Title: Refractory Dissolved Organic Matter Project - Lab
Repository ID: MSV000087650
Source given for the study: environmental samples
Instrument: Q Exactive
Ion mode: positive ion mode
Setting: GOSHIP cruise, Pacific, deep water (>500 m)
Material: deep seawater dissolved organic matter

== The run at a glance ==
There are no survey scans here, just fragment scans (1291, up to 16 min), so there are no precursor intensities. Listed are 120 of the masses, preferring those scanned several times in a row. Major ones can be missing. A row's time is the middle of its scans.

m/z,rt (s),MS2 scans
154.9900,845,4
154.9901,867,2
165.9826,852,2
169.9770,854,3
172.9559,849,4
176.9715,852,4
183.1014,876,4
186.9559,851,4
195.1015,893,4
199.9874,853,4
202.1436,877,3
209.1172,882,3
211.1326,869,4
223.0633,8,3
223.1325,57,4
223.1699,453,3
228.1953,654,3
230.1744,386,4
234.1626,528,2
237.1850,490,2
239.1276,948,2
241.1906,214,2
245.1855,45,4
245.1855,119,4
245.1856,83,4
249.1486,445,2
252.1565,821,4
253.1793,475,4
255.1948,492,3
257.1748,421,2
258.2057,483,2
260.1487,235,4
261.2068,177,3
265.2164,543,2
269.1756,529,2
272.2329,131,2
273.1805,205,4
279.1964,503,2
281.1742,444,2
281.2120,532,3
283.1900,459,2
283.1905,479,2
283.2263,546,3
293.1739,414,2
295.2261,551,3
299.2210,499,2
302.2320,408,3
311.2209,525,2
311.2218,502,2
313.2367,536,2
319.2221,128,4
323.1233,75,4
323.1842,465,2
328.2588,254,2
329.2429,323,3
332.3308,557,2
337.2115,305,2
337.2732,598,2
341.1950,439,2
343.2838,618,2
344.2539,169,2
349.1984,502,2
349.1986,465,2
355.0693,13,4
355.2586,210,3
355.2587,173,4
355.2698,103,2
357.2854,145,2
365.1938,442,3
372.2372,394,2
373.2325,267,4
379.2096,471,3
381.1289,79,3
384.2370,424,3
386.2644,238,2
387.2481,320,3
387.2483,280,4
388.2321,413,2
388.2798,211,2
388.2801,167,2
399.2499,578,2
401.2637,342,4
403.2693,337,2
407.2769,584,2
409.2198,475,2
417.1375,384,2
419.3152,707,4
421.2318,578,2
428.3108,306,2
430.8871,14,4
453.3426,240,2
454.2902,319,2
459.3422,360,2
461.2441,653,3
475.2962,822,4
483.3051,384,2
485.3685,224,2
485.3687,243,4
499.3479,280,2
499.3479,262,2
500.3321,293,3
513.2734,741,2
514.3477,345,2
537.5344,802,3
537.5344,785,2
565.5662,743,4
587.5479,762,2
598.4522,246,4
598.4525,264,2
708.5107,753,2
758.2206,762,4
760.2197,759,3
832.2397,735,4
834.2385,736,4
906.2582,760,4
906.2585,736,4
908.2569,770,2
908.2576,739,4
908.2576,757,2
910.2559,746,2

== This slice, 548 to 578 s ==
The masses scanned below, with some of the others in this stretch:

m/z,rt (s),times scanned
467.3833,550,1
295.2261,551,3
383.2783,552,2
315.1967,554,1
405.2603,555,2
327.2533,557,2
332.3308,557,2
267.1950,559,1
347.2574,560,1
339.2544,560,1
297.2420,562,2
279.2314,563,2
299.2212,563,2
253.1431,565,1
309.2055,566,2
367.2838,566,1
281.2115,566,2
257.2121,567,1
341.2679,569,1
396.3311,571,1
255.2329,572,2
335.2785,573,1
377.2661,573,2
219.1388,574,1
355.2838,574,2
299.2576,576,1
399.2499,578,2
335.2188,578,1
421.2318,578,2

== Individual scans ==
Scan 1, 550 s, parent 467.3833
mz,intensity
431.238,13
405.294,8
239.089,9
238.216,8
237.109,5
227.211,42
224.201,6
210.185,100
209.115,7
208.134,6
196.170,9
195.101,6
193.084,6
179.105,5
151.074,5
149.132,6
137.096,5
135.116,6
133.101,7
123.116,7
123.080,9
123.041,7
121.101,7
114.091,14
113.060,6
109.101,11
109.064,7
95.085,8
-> Ion formula C27H51N2O4+; adduct and structure open. This scan alone may not settle the call. Estimated probability 0.92.
Peak formulas, by exact mass: 95.085 C7H11+; 109.064 C7H9O+; 109.101 C8H13+; 113.060 C6H9O2+; 114.091 C6H12NO+; 121.101 C9H13+; 123.080 C8H11O+; 123.116 C9H15+; 133.101 C10H13+; 135.116 C10H15+; 137.096 C9H13O+; 149.132 C11H17+; 151.074 C9H11O2+; 179.105 C11H15O2+; 195.101 C11H15O3+; 196.170 C12H22NO+; 210.185 C13H24NO+; 224.201 C14H26NO+; 227.211 C13H27N2O+; 238.216 C15H28NO+

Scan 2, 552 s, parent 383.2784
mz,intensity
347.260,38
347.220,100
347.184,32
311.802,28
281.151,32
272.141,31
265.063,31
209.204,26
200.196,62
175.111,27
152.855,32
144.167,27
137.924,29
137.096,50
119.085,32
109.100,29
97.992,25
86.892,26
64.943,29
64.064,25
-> Small ions: 137.096 C9H13O+, 119.085 C9H11+, 109.100 C8H13+.

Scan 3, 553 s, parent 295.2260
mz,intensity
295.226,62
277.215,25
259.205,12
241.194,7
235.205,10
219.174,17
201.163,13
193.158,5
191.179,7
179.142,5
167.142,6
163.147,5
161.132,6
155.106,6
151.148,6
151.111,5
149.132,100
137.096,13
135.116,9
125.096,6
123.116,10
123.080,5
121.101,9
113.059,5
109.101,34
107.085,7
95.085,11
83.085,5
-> Ion formula C18H31O3+; adduct and structure open. Estimated probability 1.00.
Peak formulas, by exact mass: 83.085 C6H11+; 95.085 C7H11+; 107.085 C8H11+; 109.101 C8H13+; 113.059 C6H9O2+; 121.101 C9H13+; 123.080 C8H11O+; 123.116 C9H15+; 125.096 C8H13O+; 135.116 C10H15+; 137.096 C9H13O+; 149.132 C11H17+; 151.111 C10H15O+; 151.148 C11H19+; 155.106 C9H15O2+; 161.132 C12H17+; 163.147 C12H19+; 167.142 C11H19O+; 179.142 C12H19O+; 191.179 C14H23+; 193.158 C13H21O+; 201.163 C15H21+; 219.174 C15H23O+ (C3H8O2 lost); 235.205 C16H27O+ (C2H4O2 lost); 241.194 C18H25+ (3 H2O lost); 259.205 C18H27O+ (2 H2O lost); 277.215 C18H29O2+ (H2O lost); 295.226 precursor

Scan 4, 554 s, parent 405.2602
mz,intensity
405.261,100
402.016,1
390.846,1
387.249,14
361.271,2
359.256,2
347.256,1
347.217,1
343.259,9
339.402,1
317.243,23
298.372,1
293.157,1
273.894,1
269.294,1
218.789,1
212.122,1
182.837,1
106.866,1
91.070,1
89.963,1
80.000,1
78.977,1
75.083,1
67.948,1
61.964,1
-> Likely formula C22H38O5 ([M+Na]+, ion C22H38NaO5+). Estimated probability 0.95.
Peak formulas, by exact mass: 317.243 C19H34NaO2+ (C3H4O3 lost); 343.259 C21H36NaO2+ (CH2O3 lost); 347.217 C19H32NaO4+ (C3H6O lost); 361.271 C21H38NaO3+ (CO2 lost); 387.249 C22H36NaO4+ (H2O lost); 405.261 precursor

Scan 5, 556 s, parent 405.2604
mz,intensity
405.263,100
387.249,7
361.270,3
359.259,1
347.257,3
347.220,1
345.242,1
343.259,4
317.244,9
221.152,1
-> Ranked ion formulas (unconfirmed): C22H38NaO5+ 0.67. Top candidate: [M+Na]+ of C22H38O5. Under C22H38NaO5+: fragments: 387.249 C22H36NaO4+, 361.270 C21H38NaO3+, 347.257 C22H35O3+, 345.242 C22H33O3+, 343.259 C21H36NaO2+, 317.244 C19H34NaO2+, 221.152 C14H21O2+. Precursor loses H2O to 387.249, CO2 to 361.270.

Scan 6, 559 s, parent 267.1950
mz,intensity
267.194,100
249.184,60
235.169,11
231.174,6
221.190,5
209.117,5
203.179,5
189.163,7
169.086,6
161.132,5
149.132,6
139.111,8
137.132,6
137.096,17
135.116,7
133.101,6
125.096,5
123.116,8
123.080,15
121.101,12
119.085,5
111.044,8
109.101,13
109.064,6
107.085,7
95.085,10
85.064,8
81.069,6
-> Ion formula C16H27O3+; adduct and structure open. Estimated probability 1.00.
Peak formulas, by exact mass: 81.069 C6H9+; 85.064 C5H9O+; 95.085 C7H11+; 107.085 C8H11+; 109.064 C7H9O+; 109.101 C8H13+; 111.044 C6H7O2+; 119.085 C9H11+; 121.101 C9H13+; 123.080 C8H11O+; 123.116 C9H15+; 125.096 C8H13O+; 133.101 C10H13+; 135.116 C10H15+; 137.096 C9H13O+; 137.132 C10H17+; 139.111 C9H15O+; 149.132 C11H17+; 161.132 C12H17+; 169.086 C9H13O3+ (C7H14 lost); 189.163 C14H21+ (C2H6O3 lost); 203.179 C15H23+ (CH2O2 + H2O lost); 209.117 C12H17O3+ (C4H10 lost); 221.190 C15H25O+ (CH2O2 lost); 231.174 C16H23O+ (2 H2O lost); 235.169 C15H23O2+ (CH4O lost); 249.184 C16H25O2+ (H2O lost); 267.194 precursor

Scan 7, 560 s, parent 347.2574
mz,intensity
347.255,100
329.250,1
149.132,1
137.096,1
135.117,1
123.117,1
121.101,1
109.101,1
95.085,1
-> Best ion formula, uncertain: C22H35O3+. Estimated probability 0.61.
Peak formulas, by exact mass: 95.085 C7H11+; 109.101 C8H13+; 121.101 C9H13+; 123.117 C9H15+; 135.117 C10H15+; 137.096 C9H13O+; 149.132 C11H17+; 347.255 precursor

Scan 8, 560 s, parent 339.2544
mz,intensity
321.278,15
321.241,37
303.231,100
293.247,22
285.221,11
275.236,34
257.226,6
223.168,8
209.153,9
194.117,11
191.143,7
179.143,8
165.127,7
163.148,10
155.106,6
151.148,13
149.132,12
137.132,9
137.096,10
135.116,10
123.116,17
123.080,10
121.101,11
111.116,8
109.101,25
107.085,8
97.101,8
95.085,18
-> Ion formula C20H35O4+; adduct and structure open. Estimated probability 1.00.
Peak formulas, by exact mass: 95.085 C7H11+; 97.101 C7H13+; 107.085 C8H11+; 109.101 C8H13+; 111.116 C8H15+; 121.101 C9H13+; 123.080 C8H11O+; 123.116 C9H15+; 135.116 C10H15+; 137.096 C9H13O+; 137.132 C10H17+; 149.132 C11H17+; 151.148 C11H19+; 155.106 C9H15O2+; 163.148 C12H19+; 165.127 C11H17O+; 179.143 C12H19O+; 191.143 C13H19O+; 209.153 C13H21O2+; 223.168 C14H23O2+; 257.226 C19H29+; 275.236 C19H31O+ (CH2O2 + H2O lost); 285.221 C20H29O+ (3 H2O lost); 293.247 C19H33O2+ (CH2O2 lost); 303.231 C20H31O2+ (2 H2O lost); 321.241 C20H33O3+ (H2O lost)

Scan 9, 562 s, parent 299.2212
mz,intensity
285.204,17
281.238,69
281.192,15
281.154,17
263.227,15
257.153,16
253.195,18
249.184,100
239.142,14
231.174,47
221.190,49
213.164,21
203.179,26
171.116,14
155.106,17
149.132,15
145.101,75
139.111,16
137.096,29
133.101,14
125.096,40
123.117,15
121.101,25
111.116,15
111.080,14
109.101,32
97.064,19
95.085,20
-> Likely formula C17H30O4 ([M+H]+, ion C17H31O4+). Estimated probability 0.86.
Peak formulas, by exact mass: 95.085 C7H11+; 97.064 C6H9O+; 109.101 C8H13+; 111.080 C7H11O+; 111.116 C8H15+; 121.101 C9H13+; 123.117 C9H15+; 125.096 C8H13O+; 133.101 C10H13+; 137.096 C9H13O+; 139.111 C9H15O+; 145.101 C11H13+; 149.132 C11H17+; 155.106 C9H15O2+; 203.179 C15H23+; 213.164 C16H21+; 221.190 C15H25O+ (C2H6O3 lost); 231.174 C16H23O+; 249.184 C16H25O2+; 285.204 C16H29O4+ (CH2 lost)

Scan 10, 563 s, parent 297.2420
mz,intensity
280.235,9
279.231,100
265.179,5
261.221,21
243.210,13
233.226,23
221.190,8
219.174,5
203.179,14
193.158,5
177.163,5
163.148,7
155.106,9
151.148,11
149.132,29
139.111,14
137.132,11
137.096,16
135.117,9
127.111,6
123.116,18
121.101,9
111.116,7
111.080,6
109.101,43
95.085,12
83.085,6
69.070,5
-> Likely formula C18H32O3 ([M+H]+, ion C18H33O3+). Estimated probability 0.77.
Peak formulas, by exact mass: 69.070 C5H9+; 83.085 C6H11+; 95.085 C7H11+; 109.101 C8H13+; 111.080 C7H11O+; 111.116 C8H15+; 121.101 C9H13+; 123.116 C9H15+; 127.111 C8H15O+; 135.117 C10H15+; 137.096 C9H13O+; 137.132 C10H17+; 139.111 C9H15O+; 149.132 C11H17+; 151.148 C11H19+; 155.106 C9H15O2+; 163.148 C12H19+; 177.163 C13H21+; 193.158 C13H21O+; 203.179 C15H23+; 219.174 C15H23O+; 221.190 C15H25O+ (C3H8O2 lost); 233.226 C17H29+ (CH2O2 + H2O lost); 243.210 C18H27+ (3 H2O lost); 261.221 C18H29O+ (2 H2O lost); 279.231 C18H31O2+ (H2O lost)

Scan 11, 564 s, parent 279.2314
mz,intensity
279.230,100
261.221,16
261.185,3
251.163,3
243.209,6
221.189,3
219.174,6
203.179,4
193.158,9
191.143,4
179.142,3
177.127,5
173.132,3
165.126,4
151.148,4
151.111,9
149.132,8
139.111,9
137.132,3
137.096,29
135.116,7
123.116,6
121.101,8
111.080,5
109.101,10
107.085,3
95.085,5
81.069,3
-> Comes out with scan 10, and together they fit one molecule, C18H32O3, as [M+H]+ there and [M+H-H2O]+ here. That would make the ion C18H31O2+.
Peak formulas, by exact mass: 81.069 C6H9+; 95.085 C7H11+; 107.085 C8H11+; 109.101 C8H13+; 111.080 C7H11O+; 121.101 C9H13+; 123.116 C9H15+; 135.116 C10H15+; 137.096 C9H13O+; 137.132 C10H17+; 139.111 C9H15O+; 149.132 C11H17+; 151.111 C10H15O+; 151.148 C11H19+; 165.126 C11H17O+; 177.127 C12H17O+; 179.142 C12H19O+; 191.143 C13H19O+ (C5H12O lost); 193.158 C13H21O+ (C5H10O lost); 203.179 C15H23+ (C3H8O2 lost); 219.174 C15H23O+ (C3H8O lost); 221.189 C15H25O+ (C3H6O lost); 243.209 C18H27+ (2 H2O lost); 261.221 C18H29O+ (H2O lost); 279.230 precursor

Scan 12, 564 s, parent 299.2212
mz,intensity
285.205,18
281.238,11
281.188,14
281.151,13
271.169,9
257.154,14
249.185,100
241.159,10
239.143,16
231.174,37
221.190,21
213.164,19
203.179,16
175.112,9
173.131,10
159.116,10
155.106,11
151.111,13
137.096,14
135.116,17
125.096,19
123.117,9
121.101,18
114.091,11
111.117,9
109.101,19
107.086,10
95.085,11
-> Likely formula C17H30O4 ([M+H]+, ion C17H31O4+). Estimated probability 0.85.
Peak formulas, by exact mass: 95.085 C7H11+; 107.086 C8H11+; 109.101 C8H13+; 111.117 C8H15+; 121.101 C9H13+; 123.117 C9H15+; 125.096 C8H13O+; 135.116 C10H15+; 137.096 C9H13O+; 151.111 C10H15O+; 155.106 C9H15O2+; 159.116 C12H15+; 203.179 C15H23+; 213.164 C16H21+; 221.190 C15H25O+ (C2H6O3 lost); 231.174 C16H23O+; 249.185 C16H25O2+; 285.205 C16H29O4+ (CH2 lost)

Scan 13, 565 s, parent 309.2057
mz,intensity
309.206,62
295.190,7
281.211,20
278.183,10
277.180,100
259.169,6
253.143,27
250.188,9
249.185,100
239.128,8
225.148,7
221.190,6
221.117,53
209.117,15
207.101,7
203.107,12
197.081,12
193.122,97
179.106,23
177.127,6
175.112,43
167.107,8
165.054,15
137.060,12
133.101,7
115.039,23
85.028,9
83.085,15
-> Likely formula C18H28O4 ([M+H]+, ion C18H29O4+). Estimated probability 0.75.
Peak formulas, by exact mass: 83.085 C6H11+; 85.028 C4H5O2+; 115.039 C5H7O3+; 133.101 C10H13+; 137.060 C8H9O2+; 165.054 C9H9O3+; 167.107 C10H15O2+; 175.112 C12H15O+; 177.127 C12H17O+; 179.106 C11H15O2+; 193.122 C12H17O2+; 197.081 C10H13O4+; 207.101 C12H15O3+; 209.117 C12H17O3+; 221.117 C13H17O3+ (C5H12O lost); 221.190 C15H25O+ (C3H4O3 lost); 225.148 C13H21O3+ (C5H8O lost); 239.128 C13H19O4+ (C5H10 lost); 249.185 C16H25O2+ (C2H4O2 lost); 253.143 C14H21O4+ (C4H8 lost); 259.169 C17H23O2+; 277.180 C17H25O3+ (CH4O lost); 281.211 C17H29O3+ (CO lost); 295.190 C17H27O4+ (CH2 lost); 309.206 precursor

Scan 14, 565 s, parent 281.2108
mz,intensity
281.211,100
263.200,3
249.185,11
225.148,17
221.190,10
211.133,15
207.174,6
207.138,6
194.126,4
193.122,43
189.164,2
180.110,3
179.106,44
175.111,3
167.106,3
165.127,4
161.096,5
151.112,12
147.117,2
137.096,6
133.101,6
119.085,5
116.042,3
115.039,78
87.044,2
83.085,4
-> Ion formula C17H29O3+; adduct and structure open. Estimated probability 0.96.
Peak formulas, by exact mass: 83.085 C6H11+; 115.039 C5H7O3+; 119.085 C9H11+; 133.101 C10H13+; 137.096 C9H13O+; 151.112 C10H15O+; 165.127 C11H17O+; 179.106 C11H15O2+; 193.122 C12H17O2+ (C5H12O lost); 207.138 C13H19O2+ (C4H10O lost); 207.174 C14H23O+ (C3H6O2 lost); 211.133 C12H19O3+ (C5H10 lost); 221.190 C15H25O+ (C2H4O2 lost); 225.148 C13H21O3+ (C4H8 lost); 249.185 C16H25O2+ (CH4O lost); 281.211 precursor

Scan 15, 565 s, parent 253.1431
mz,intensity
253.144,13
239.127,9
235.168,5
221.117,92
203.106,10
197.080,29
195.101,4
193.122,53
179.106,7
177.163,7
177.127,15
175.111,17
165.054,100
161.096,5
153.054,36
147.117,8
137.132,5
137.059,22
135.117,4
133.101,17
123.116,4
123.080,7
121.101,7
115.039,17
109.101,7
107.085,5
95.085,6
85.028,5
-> Ion formula C14H21O4+; adduct and structure open. Estimated probability 1.00.
Peak formulas, by exact mass: 85.028 C4H5O2+; 95.085 C7H11+; 107.085 C8H11+; 109.101 C8H13+; 115.039 C5H7O3+; 121.101 C9H13+; 123.080 C8H11O+; 123.116 C9H15+; 133.101 C10H13+; 135.117 C10H15+; 137.059 C8H9O2+; 137.132 C10H17+; 147.117 C11H15+; 153.054 C8H9O3+; 161.096 C11H13O+ (C3H8O3 lost); 165.054 C9H9O3+ (C5H12O lost); 175.111 C12H15O+ (C2H6O3 lost); 177.127 C12H17O+ (C2H4O3 lost); 179.106 C11H15O2+ (C3H6O2 lost); 193.122 C12H17O2+ (C2H4O2 lost); 197.080 C10H13O4+ (C4H8 lost); 203.106 C13H15O2+; 221.117 C13H17O3+ (CH4O lost); 239.127 C13H19O4+ (CH2 lost); 253.144 precursor

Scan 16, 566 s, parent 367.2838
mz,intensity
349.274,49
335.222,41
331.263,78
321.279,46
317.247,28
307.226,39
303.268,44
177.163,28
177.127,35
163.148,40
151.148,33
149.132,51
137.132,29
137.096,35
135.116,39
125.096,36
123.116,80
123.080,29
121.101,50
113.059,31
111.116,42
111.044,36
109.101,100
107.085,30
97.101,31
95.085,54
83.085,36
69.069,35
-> Ion formula C22H39O4+; adduct and structure open. Estimated probability 0.98.
Peak formulas, by exact mass: 69.069 C5H9+; 83.085 C6H11+; 95.085 C7H11+; 97.101 C7H13+; 107.085 C8H11+; 109.101 C8H13+; 111.044 C6H7O2+; 111.116 C8H15+; 113.059 C6H9O2+; 121.101 C9H13+; 123.080 C8H11O+; 123.116 C9H15+; 125.096 C8H13O+; 135.116 C10H15+; 137.096 C9H13O+; 137.132 C10H17+; 149.132 C11H17+; 151.148 C11H19+; 163.148 C12H19+; 177.127 C12H17O+; 177.163 C13H21+; 303.268 C21H35O+ (CH2O2 + H2O lost); 307.226 C19H31O3+ (C3H8O lost); 317.247 C21H33O2+

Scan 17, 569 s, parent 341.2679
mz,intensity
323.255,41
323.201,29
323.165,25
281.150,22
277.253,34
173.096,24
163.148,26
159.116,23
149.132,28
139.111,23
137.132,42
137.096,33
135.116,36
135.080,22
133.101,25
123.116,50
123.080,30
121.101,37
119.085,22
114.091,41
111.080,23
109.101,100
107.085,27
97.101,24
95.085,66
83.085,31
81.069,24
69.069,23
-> Likely formula C20H36O4 ([M+H]+, ion C20H37O4+). Estimated probability 0.78.
Peak formulas, by exact mass: 69.069 C5H9+; 81.069 C6H9+; 83.085 C6H11+; 95.085 C7H11+; 97.101 C7H13+; 107.085 C8H11+; 109.101 C8H13+; 111.080 C7H11O+; 119.085 C9H11+; 121.101 C9H13+; 123.080 C8H11O+; 123.116 C9H15+; 133.101 C10H13+; 135.080 C9H11O+; 135.116 C10H15+; 137.096 C9H13O+; 137.132 C10H17+; 139.111 C9H15O+; 149.132 C11H17+; 159.116 C12H15+; 163.148 C12H19+; 173.096 C12H13O+

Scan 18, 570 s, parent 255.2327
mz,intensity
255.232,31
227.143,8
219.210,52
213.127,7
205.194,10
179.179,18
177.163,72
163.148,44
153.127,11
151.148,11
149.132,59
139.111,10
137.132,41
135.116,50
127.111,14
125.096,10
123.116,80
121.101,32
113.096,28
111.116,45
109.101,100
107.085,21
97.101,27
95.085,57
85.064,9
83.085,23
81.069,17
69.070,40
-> Ion formula C16H31O2+; adduct and structure open. Estimated probability 1.00.
Peak formulas, by exact mass: 69.070 C5H9+; 81.069 C6H9+; 83.085 C6H11+; 85.064 C5H9O+; 95.085 C7H11+; 97.101 C7H13+; 107.085 C8H11+; 109.101 C8H13+; 111.116 C8H15+; 113.096 C7H13O+; 121.101 C9H13+; 123.116 C9H15+; 125.096 C8H13O+; 127.111 C8H15O+; 135.116 C10H15+; 137.132 C10H17+; 139.111 C9H15O+; 151.148 C11H19+; 153.127 C10H17O+; 177.163 C13H21+; 179.179 C13H23+ (C3H8O2 lost); 205.194 C15H25+; 219.210 C16H27+ (2 H2O lost); 255.232 precursor

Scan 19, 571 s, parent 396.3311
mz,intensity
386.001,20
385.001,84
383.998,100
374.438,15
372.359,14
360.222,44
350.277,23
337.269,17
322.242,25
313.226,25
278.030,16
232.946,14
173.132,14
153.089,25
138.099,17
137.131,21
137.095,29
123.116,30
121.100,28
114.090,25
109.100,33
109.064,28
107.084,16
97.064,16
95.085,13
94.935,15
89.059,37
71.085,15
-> Ion formula C20H46NO6+; adduct and structure open. This scan alone may not settle the call.

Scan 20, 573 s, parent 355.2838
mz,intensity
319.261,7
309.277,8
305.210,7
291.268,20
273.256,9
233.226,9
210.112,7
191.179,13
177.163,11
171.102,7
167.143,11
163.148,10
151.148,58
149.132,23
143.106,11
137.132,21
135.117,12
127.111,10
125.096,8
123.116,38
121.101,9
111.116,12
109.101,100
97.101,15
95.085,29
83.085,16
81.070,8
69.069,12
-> Likely formula C21H38O4 ([M+H]+, ion C21H39O4+). Estimated probability 0.81.
Peak formulas, by exact mass: 69.069 C5H9+; 81.070 C6H9+; 83.085 C6H11+; 95.085 C7H11+; 97.101 C7H13+; 109.101 C8H13+; 111.116 C8H15+; 121.101 C9H13+; 123.116 C9H15+; 125.096 C8H13O+; 127.111 C8H15O+; 135.117 C10H15+; 137.132 C10H17+; 143.106 C8H15O2+; 149.132 C11H17+; 151.148 C11H19+; 163.148 C12H19+; 167.143 C11H19O+; 171.102 C9H15O3+; 177.163 C13H21+; 191.179 C14H23+; 233.226 C17H29+; 273.256 C20H33+; 291.268 C20H35O+ (CH2O2 + H2O lost); 309.277 C20H37O2+ (CH2O2 lost); 319.261 C21H35O2+ (2 H2O lost)

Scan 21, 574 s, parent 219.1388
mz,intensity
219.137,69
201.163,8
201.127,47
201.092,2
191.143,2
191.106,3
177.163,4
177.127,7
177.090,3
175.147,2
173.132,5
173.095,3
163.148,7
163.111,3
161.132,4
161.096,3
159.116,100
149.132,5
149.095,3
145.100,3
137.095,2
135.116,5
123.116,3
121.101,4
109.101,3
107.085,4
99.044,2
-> Small ions: 173.132 C13H17+, 163.148 C12H19+, 159.116 C12H15+, 149.132 C11H17+.

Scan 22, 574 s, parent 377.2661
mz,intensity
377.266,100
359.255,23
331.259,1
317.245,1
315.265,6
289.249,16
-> Elutes with scan 20, and the two masses fit one molecule, C21H38O4, as [M+H]+ there and [M+Na]+ here. So this ion is probably C21H38NaO4+.
Peak formulas, by exact mass: 289.249 C18H34NaO+ (C3H4O3 lost); 315.265 C20H36NaO+ (CH2O3 lost); 331.259 C20H36NaO2+ (CH2O2 lost); 359.255 C21H36NaO3+ (H2O lost); 377.266 precursor
Ranked candidates for C21H38O4 [M+Na]+: Rioprostil, CCCCC(C)(O)CC=CC1C(O)CC(=O)C1CCCCCCCO (0.12); CCCCC(CC)CC(C)=CC1(CC)CC(CC)C(CC(=O)O)OO1 (0.06); not listed (0.82)

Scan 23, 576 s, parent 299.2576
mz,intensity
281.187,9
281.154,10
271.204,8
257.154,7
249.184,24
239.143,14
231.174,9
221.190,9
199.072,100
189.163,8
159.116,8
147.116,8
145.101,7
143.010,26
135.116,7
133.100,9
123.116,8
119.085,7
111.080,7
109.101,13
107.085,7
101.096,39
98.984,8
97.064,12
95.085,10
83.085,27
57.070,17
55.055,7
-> Best ion formula, uncertain: C18H35O3+.

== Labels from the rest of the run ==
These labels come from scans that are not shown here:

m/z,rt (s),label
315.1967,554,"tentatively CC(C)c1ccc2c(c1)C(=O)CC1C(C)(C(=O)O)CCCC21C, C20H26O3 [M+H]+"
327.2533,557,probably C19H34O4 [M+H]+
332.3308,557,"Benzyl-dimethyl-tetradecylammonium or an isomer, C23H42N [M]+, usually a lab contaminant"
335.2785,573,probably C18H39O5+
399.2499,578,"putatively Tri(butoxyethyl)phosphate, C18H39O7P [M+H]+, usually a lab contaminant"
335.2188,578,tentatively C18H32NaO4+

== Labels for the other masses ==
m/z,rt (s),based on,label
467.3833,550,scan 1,probably C27H51N2O4+
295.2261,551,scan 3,C18H31O3+
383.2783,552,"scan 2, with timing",probably [M+H]+ of the molecule that gives 405.2603 (C22H38O5)
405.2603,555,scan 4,probably C22H38O5 [M+Na]+
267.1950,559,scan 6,C16H27O3+
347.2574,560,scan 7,tentatively C22H35O3+
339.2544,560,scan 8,C20H35O4+
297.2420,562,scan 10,probably C18H32O3 [M+H]+
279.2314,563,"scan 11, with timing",probably [M+H-H2O]+ of the molecule that gives 297.2420 (C18H32O3)
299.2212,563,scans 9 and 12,probably C17H30O4 [M+H]+
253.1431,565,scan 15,C14H21O4+
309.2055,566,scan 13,probably C18H28O4 [M+H]+
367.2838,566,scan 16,C22H39O4+
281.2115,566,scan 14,C17H29O3+
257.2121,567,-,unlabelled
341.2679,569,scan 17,probably C20H36O4 [M+H]+
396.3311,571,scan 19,probably C20H46NO6+
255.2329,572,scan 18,C16H31O2+
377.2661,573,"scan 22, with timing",probably [M+Na]+ of the molecule that gives 355.2838 (C21H38O4)
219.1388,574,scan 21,unlabelled
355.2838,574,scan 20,probably C21H38O4 [M+H]+
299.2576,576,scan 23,tentatively C18H35O3+
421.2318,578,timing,"probably [M+Na]+ of the molecule that gives 399.2499 (putatively Tri(butoxyethyl)phosphate), usually a lab contaminant"

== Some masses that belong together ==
- At 555 s, 2 masses probably come from one molecule, C22H38O5: 405.2603 [M+Na]+ and 383.2783 [M+H]+.
- At 562 s, 2 masses probably come from one molecule, C18H32O3: 297.2420 [M+H]+ and 279.2314 [M+H-H2O]+.
- At 574 s, 2 masses probably come from one molecule, C21H38O4: 355.2838 [M+H]+ and 377.2661 [M+Na]+.
- At 578 s, 2 masses probably come from one molecule, putatively Tri(butoxyethyl)phosphate (C18H39O7P), usually a lab contaminant: 399.2499 [M+H]+ and 421.2318 [M+Na]+.